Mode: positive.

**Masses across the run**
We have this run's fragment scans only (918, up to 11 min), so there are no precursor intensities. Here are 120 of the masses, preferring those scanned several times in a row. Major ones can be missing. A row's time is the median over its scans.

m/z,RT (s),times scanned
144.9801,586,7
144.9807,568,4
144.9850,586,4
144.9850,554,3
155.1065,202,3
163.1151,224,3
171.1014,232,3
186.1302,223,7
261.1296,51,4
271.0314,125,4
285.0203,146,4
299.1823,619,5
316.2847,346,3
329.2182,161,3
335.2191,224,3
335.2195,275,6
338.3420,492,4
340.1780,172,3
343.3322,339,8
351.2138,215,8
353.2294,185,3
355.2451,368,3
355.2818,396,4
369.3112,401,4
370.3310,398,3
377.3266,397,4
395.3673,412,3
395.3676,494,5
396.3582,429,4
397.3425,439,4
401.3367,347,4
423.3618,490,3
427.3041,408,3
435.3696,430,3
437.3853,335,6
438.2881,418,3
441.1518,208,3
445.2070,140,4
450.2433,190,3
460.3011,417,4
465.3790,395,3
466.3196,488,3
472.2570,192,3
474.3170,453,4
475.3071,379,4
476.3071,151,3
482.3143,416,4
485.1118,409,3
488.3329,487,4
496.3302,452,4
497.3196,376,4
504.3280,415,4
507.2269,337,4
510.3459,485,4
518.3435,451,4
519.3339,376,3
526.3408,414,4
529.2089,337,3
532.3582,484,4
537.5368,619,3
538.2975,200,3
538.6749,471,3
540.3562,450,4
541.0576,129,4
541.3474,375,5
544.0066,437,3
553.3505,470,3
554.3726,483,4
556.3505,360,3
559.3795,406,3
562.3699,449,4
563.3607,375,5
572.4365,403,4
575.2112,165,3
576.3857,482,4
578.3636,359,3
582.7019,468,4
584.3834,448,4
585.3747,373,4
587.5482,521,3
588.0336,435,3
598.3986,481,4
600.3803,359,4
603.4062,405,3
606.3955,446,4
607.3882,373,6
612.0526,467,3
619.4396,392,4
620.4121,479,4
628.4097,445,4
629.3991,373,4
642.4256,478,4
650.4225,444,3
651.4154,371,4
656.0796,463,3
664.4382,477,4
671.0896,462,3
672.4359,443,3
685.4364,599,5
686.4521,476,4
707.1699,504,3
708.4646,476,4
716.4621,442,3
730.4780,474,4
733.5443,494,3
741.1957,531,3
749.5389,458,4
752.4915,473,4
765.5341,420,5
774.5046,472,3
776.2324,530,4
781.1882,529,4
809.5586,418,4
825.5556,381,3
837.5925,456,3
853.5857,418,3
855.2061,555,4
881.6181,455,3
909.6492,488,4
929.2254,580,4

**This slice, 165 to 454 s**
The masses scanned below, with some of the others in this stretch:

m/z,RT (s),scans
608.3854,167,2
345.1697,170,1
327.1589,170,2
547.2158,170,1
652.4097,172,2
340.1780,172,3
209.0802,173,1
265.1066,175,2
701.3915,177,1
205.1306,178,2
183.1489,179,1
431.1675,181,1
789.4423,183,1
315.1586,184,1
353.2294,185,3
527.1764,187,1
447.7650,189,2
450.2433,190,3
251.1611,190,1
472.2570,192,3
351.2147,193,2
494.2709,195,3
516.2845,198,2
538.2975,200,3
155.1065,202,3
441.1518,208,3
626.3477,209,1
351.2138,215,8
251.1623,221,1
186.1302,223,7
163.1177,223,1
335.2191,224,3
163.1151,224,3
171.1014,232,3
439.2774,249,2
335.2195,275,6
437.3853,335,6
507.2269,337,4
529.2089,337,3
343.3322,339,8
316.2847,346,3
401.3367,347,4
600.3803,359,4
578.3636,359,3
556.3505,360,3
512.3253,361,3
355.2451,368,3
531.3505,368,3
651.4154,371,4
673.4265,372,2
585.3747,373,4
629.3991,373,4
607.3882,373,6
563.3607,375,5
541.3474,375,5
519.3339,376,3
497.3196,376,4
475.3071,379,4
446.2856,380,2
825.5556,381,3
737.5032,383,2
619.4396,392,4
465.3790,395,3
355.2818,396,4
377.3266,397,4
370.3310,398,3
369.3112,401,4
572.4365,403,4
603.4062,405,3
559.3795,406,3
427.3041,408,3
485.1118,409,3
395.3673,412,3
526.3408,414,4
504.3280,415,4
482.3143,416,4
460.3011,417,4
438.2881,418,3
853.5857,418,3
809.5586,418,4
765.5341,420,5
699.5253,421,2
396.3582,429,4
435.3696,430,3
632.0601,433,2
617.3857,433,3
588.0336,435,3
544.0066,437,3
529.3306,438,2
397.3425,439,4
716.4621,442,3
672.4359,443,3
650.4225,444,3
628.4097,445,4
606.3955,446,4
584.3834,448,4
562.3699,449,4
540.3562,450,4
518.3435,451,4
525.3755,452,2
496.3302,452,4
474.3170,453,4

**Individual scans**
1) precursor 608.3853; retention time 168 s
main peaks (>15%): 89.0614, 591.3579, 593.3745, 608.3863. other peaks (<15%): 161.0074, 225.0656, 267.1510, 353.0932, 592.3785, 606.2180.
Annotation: Tentative composition C26H58NO14+. A better scan would help confirm this.

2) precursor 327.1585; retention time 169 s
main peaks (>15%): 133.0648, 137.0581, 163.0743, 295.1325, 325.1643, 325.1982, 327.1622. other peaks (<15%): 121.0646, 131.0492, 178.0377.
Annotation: The ion is C20H23O4+.

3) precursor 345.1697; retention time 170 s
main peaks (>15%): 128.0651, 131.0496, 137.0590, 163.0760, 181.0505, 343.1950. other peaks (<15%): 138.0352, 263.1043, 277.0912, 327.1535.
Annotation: Likely formula C20H24O5 ([M+H]+, ion C20H25O5+).
Peak assignments: m/z 163.0760 C10H11O2+; m/z 137.0590 C8H9O2+; m/z 131.0496 C9H7O+
Chance of each structure: 3,4-Divanillyltetrahydrofuran, COc1cc(CC2COCC2Cc2ccc(O)c(OC)c2)ccc1O as [M+H]+ 0.09; Secoisolariciresinol, COc1cc(CC(CO)C(CO)Cc2ccc(O)c(OC)c2)ccc1O as [M+H-H2O]+ 0.06; none of these 0.85

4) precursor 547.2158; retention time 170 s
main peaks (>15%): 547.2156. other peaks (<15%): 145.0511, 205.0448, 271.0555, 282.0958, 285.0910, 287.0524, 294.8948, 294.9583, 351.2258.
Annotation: Tentative composition C26H36NaO11+. A better scan would help confirm this.

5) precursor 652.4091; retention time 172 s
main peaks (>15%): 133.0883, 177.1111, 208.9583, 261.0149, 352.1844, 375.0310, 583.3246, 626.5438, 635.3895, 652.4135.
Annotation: The ion is C28H62NO15+. A better scan would help confirm this.

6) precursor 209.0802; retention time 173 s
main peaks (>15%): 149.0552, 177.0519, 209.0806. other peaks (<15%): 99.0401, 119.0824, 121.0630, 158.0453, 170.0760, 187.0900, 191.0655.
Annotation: Tentative composition C11H13O4+. A better scan would help confirm this.

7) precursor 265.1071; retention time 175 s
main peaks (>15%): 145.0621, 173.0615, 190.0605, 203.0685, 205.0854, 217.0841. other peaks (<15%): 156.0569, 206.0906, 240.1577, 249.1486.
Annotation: The ion is C14H17O5+. A better scan would help confirm this.

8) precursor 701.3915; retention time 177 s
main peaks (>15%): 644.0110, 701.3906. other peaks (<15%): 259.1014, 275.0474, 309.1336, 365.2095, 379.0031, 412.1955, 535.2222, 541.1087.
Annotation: Tentative composition C30H62NaO16+. This ion alone may not settle the call.

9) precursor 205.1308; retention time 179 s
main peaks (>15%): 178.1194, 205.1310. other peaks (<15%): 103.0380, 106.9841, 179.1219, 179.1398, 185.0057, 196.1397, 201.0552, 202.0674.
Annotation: The ion is C10H18N2NaO+. A better scan would help confirm this.
Peak assignments: m/z 205.1310 C10H18N2NaO+ (precursor); m/z 178.1194 C9H17NNaO+

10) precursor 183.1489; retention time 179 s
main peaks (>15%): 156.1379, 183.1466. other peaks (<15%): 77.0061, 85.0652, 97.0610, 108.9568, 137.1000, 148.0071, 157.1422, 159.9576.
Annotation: Likely formula C10H18N2O ([M+H]+, ion C10H19N2O+). A better scan would help confirm this.
Peak assignments: m/z 156.1379 C9H18NO+; m/z 85.0652 C5H9O+

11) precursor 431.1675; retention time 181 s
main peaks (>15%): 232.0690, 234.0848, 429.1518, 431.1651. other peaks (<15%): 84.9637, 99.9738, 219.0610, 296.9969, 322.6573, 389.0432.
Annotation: Tentative composition C21H28NaO8+.

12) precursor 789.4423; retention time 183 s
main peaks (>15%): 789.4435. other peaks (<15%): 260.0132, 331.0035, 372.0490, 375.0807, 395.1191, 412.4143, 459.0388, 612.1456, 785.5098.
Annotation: Tentative composition C34H70NaO18+. This ion alone may not settle the call.

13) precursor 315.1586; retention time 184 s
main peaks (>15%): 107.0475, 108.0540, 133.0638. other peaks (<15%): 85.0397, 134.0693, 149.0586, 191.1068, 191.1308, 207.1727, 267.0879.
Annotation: Tentatively Platyphyllonol, O=C(CCc1ccc(O)cc1)CC(O)CCc1ccc(O)cc1 or a related isomer (C19H22O4, [M+H]+).
Peak assignments: m/z 191.1068 C12H15O2+; m/z 149.0586 C9H9O2+; m/z 133.0638 C9H9O+
Chance of each structure for C19H22O4 [M+H]+: Platyphyllonol, O=C(CCc1ccc(O)cc1)CC(O)CCc1ccc(O)cc1 0.21; none of these 0.79

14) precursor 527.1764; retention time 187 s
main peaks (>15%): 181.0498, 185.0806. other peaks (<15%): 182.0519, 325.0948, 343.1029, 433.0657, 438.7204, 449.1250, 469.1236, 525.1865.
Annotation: Likely formula C24H30O13 ([M+H]+, ion C24H31O13+). Class: Tannins.
Peak assignments: m/z 343.1029 C15H19O9+; m/z 185.0806 C9H13O4+; m/z 181.0498 C9H9O4+
Chance of each structure for C24H30O13 [M+H]+: COc1cc(C(=O)OCC2OC(Oc3cc(OC)c(OC)c(OC)c3)C(O)C(O)C2O)cc(OC)c1O 0.31; COc1cc(OC)c(OC2OC(COC(=O)c3cc(OC)c(O)c(OC)c3)C(O)C(O)C2O)c(OC)c1 (in silico) 0.03; none of these 0.66

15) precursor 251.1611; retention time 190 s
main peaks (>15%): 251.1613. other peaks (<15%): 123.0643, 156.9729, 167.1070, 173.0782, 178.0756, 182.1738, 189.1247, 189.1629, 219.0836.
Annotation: Tentative composition C13H24NaO3+. A better scan would help confirm this.

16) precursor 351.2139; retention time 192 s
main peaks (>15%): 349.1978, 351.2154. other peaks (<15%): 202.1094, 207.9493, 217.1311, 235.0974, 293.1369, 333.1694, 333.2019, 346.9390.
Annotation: Losses from the precursor: H2O to 333.2019.

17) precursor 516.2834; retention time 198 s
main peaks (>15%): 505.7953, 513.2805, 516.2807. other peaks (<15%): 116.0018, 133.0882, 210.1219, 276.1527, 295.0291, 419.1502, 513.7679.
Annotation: Tentative composition C22H46NO10S+. A better scan would help confirm this.

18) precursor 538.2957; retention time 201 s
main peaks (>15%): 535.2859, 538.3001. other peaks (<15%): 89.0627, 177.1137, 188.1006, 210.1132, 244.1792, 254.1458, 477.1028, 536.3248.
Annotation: Tentative composition C26H45NNaO9+. This ion alone may not settle the call.

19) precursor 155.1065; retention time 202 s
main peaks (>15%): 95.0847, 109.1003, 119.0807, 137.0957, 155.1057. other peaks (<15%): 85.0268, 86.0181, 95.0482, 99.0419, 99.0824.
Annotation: Likely formula C9H14O2 ([M+H]+, ion C9H15O2+). A better scan would help confirm this.
Peak assignments: m/z 155.1057 C9H15O2+ (precursor); m/z 137.0957 C9H13O+; m/z 109.1003 C8H13+; m/z 95.0847 C7H11+; m/z 95.0482 C6H7O+
Chance of each structure for C9H14O2 [M+H]+: 5-pent-1-enyloxolan-2-one, CCCC=CC1CCC(=O)O1 0.13; 5-(3-methylbut-1-enyl)oxolan-2-one, CC(C)C=CC1CCC(=O)O1 0.04; none of these 0.83

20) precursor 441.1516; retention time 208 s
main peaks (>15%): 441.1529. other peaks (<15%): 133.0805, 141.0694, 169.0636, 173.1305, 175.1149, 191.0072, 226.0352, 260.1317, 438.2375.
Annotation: Tentative composition C22H26NaO8+. A better scan would help confirm this.

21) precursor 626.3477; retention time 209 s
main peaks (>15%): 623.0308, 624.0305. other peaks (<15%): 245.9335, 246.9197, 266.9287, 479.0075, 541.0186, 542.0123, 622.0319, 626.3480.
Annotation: Tentative composition C30H53NNaO11+. This ion alone may not settle the call. Some main peaks are unassigned, so the spectrum may be mixed.

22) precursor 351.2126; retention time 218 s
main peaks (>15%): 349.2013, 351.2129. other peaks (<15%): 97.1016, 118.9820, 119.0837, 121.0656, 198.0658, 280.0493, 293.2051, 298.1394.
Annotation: Tentative composition C18H32NaO5+. A better scan would help confirm this.

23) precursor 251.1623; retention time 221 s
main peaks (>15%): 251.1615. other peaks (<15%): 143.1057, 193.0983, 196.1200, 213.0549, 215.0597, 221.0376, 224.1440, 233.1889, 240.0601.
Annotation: Tentative composition C13H24NaO3+. A better scan would help confirm this.

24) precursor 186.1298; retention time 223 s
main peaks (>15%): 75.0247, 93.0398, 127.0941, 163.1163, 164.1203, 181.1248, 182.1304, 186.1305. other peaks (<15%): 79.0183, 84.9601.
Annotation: Not annotated.

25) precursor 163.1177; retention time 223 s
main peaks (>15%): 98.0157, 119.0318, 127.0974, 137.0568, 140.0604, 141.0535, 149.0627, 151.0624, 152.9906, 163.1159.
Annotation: Losses from the precursor: 2 H2O to 127.0974.

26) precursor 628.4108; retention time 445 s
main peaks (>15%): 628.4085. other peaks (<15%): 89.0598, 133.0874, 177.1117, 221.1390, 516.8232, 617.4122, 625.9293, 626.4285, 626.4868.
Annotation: Tentative composition C30H62NO10S+. A better scan would help confirm this.

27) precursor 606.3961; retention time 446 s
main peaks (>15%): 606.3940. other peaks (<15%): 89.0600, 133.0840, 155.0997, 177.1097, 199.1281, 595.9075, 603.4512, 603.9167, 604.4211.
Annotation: Low-mass fragments fit 89.0600 C4H9O2+.

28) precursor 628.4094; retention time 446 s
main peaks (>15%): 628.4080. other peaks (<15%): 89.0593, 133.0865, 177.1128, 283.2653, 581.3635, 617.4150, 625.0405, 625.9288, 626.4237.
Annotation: Tentative composition C30H62NO10S+. A better scan would help confirm this.

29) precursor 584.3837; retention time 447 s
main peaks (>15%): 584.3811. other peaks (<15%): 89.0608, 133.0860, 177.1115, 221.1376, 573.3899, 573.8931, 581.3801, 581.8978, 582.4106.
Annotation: Low-mass fragments fit 133.0860 C6H13O3+.

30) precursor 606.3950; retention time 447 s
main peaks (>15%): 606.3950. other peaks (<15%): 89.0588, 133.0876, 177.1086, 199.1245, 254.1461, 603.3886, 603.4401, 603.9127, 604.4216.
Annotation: Low-mass fragments fit 89.0588 C4H9O2+.

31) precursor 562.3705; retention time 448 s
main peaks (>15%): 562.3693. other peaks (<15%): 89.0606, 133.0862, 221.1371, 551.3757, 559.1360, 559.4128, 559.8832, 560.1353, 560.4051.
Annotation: Low-mass fragments fit 133.0862 C6H13O3+.

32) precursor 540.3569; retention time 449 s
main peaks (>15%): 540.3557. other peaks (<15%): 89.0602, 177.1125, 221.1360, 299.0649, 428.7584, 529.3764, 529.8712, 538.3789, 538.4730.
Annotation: Low-mass fragments fit 89.0602 C4H9O2+.

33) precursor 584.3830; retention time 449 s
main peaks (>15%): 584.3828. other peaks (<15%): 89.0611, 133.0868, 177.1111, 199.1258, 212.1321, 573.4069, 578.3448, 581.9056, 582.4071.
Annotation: Unassigned.

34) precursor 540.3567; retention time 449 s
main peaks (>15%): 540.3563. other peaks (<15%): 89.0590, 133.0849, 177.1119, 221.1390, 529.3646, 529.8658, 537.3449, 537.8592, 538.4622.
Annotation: Low-mass fragments fit 89.0590 C4H9O2+.

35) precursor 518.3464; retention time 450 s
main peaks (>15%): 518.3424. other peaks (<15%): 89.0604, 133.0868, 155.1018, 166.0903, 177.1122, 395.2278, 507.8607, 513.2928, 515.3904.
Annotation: Unassigned.

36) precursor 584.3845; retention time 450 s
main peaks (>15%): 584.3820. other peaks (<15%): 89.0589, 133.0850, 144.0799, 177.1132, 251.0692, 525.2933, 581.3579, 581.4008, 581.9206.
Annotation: Low-mass fragments fit 144.0799 C10H10N+, 89.0589 C4H9O2+.

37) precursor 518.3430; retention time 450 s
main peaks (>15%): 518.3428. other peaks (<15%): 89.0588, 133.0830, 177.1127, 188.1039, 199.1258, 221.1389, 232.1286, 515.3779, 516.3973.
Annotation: Low-mass fragments fit 89.0588 C4H9O2+.

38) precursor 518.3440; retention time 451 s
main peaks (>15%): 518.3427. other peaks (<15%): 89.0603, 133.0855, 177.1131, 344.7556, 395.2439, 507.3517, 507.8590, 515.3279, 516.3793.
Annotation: Low-mass fragments fit 133.0855 C6H13O3+, 89.0603 C4H9O2+.

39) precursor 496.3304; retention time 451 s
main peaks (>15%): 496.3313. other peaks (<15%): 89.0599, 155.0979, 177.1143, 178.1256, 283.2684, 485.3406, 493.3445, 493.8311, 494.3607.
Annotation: Low-mass fragments fit 89.0599 C4H9O2+.

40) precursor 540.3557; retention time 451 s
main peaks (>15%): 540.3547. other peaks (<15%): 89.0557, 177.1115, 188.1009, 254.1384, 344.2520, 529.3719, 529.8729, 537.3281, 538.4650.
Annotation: Unassigned.

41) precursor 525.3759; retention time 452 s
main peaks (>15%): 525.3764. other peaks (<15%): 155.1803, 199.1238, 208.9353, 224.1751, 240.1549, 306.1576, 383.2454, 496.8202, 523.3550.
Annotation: The ion is C28H54NaO7+. A better scan would help confirm this.

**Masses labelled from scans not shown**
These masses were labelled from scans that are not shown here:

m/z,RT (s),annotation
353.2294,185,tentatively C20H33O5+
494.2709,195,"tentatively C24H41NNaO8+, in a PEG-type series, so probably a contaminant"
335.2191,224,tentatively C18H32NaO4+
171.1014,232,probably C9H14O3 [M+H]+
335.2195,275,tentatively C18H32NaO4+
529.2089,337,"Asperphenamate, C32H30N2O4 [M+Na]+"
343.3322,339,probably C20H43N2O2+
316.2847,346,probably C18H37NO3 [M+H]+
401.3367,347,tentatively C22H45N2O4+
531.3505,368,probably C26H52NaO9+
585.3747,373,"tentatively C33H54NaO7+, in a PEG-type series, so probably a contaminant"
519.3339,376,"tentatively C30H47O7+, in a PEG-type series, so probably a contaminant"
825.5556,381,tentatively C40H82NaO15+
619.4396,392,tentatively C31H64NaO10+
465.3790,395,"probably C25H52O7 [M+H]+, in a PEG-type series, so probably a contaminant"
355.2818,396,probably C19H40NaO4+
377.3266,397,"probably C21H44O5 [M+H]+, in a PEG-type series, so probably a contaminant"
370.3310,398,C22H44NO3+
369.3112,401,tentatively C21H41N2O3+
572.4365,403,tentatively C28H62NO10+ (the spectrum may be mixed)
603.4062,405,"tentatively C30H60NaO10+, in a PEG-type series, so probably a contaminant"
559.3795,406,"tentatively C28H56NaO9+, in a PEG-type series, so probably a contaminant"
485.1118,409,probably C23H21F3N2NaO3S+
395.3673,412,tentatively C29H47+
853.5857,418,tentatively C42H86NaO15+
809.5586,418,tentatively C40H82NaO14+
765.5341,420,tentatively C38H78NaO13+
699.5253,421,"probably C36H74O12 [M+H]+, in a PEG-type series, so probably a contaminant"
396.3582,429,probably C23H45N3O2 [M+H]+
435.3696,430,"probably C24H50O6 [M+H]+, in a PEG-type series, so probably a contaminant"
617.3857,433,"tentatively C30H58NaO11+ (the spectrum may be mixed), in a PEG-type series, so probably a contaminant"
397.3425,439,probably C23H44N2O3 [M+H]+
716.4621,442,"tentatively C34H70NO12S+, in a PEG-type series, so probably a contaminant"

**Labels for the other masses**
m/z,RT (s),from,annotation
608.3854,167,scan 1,"tentatively C26H58NO14+, in a PEG-type series, so probably a contaminant"
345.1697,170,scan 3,probably C20H24O5 [M+H]+
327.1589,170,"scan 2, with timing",probably [M+H-H2O]+ of the molecule that gives 345.1697 (C20H24O5)
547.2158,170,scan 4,tentatively C26H36NaO11+
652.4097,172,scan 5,"probably C28H62NO15+, in a PEG-type series, so probably a contaminant"
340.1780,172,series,"probably an ethoxylated polymer, in a series 44.026 Da apart in neutral mass"
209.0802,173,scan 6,tentatively C11H13O4+
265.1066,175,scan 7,probably C14H17O5+
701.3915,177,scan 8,tentatively C30H62NaO16+
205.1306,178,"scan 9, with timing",probably [M+Na]+ of the molecule that gives 183.1489 (C10H18N2O)
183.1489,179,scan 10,probably C10H18N2O [M+H]+
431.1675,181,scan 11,tentatively C21H28NaO8+
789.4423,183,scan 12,tentatively C34H70NaO18+
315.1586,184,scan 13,"tentatively Platyphyllonol or an isomer, C19H22O4 [M+H]+"
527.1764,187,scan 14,probably C24H30O13 [M+H]+
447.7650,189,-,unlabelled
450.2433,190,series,"probably an ethoxylated polymer, in a series 44.026 Da apart in neutral mass"
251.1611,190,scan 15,tentatively C13H24NaO3+
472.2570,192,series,"probably an ethoxylated polymer, in a series 44.026 Da apart in neutral mass"
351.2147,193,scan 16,unlabelled
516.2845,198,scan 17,"tentatively C22H46NO10S+, in a PEG-type series, so probably a contaminant"
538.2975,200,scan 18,"tentatively C26H45NNaO9+, in a PEG-type series, so probably a contaminant"
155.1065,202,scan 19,probably C9H14O2 [M+H]+
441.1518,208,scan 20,tentatively C22H26NaO8+
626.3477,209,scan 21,"tentatively C30H53NNaO11+ (the spectrum may be mixed), in a PEG-type series, so probably a contaminant"
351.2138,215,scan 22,tentatively C18H32NaO5+
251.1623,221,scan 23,tentatively C13H24NaO3+
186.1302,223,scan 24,unlabelled
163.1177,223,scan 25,unlabelled
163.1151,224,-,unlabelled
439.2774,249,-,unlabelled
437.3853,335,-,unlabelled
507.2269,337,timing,probably [M+H]+ of the molecule that gives 529.2089 (Asperphenamate)
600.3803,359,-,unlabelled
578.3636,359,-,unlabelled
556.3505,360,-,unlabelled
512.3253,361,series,"probably an ethoxylated polymer, in a series 44.026 Da apart in neutral mass"
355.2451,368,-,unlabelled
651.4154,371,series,"probably an ethoxylated polymer, in a series 44.026 Da apart in neutral mass"
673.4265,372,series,"probably an ethoxylated polymer, in a series 44.026 Da apart in neutral mass"
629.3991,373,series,"probably an ethoxylated polymer, in a series 44.026 Da apart in neutral mass"
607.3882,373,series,"probably an ethoxylated polymer, in a series 44.026 Da apart in neutral mass"
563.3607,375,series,"probably an ethoxylated polymer, in a series 44.026 Da apart in neutral mass"
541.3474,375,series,"probably an ethoxylated polymer, in a series 44.026 Da apart in neutral mass"
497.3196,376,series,"probably an ethoxylated polymer, in a series 44.026 Da apart in neutral mass"
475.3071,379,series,"probably an ethoxylated polymer, in a series 44.026 Da apart in neutral mass"
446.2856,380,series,"probably an ethoxylated polymer, in a series 44.026 Da apart in neutral mass"
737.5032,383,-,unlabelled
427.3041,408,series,"probably an ethoxylated polymer, in a series 44.026 Da apart in neutral mass"
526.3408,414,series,"probably an ethoxylated polymer, in a series 44.026 Da apart in neutral mass"
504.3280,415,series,"probably an ethoxylated polymer, in a series 44.026 Da apart in neutral mass"
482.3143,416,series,"probably an ethoxylated polymer, in a series 44.026 Da apart in neutral mass"
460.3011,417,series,"probably an ethoxylated polymer, in a series 44.026 Da apart in neutral mass"
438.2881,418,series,"probably an ethoxylated polymer, in a series 44.026 Da apart in neutral mass"
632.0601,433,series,"probably an ethoxylated polymer, in a series 44.026 Da apart in neutral mass"
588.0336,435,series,"probably an ethoxylated polymer, in a series 44.026 Da apart in neutral mass"
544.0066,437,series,"probably an ethoxylated polymer, in a series 44.026 Da apart in neutral mass"
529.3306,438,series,"probably an ethoxylated polymer, in a series 44.026 Da apart in neutral mass"
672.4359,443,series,"probably an ethoxylated polymer, in a series 44.026 Da apart in neutral mass"
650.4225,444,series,"probably an ethoxylated polymer, in a series 44.026 Da apart in neutral mass"
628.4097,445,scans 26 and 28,"tentatively C30H62NO10S+, in a PEG-type series, so probably a contaminant"
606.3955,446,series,"probably an ethoxylated polymer, in a series 44.026 Da apart in neutral mass"
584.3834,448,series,"probably an ethoxylated polymer, in a series 44.026 Da apart in neutral mass"
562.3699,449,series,"probably an ethoxylated polymer, in a series 44.026 Da apart in neutral mass"
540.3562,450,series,"probably an ethoxylated polymer, in a series 44.026 Da apart in neutral mass"
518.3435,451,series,"probably an ethoxylated polymer, in a series 44.026 Da apart in neutral mass"
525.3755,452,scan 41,probably C28H54NaO7+
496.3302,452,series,"probably an ethoxylated polymer, in a series 44.026 Da apart in neutral mass"
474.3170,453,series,"probably an ethoxylated polymer, in a series 44.026 Da apart in neutral mass"

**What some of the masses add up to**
- At 170 s, 2 masses probably come from one molecule, C20H24O5: 345.1697 [M+H]+ and 327.1589 [M+H-H2O]+.
- At 179 s, 2 masses probably come from one molecule, C10H18N2O: 183.1489 [M+H]+ and 205.1306 [M+Na]+.
- At 337 s, 2 masses probably come from one molecule, Asperphenamate (C32H30N2O4): 529.2089 [M+Na]+ and 507.2269 [M+H]+.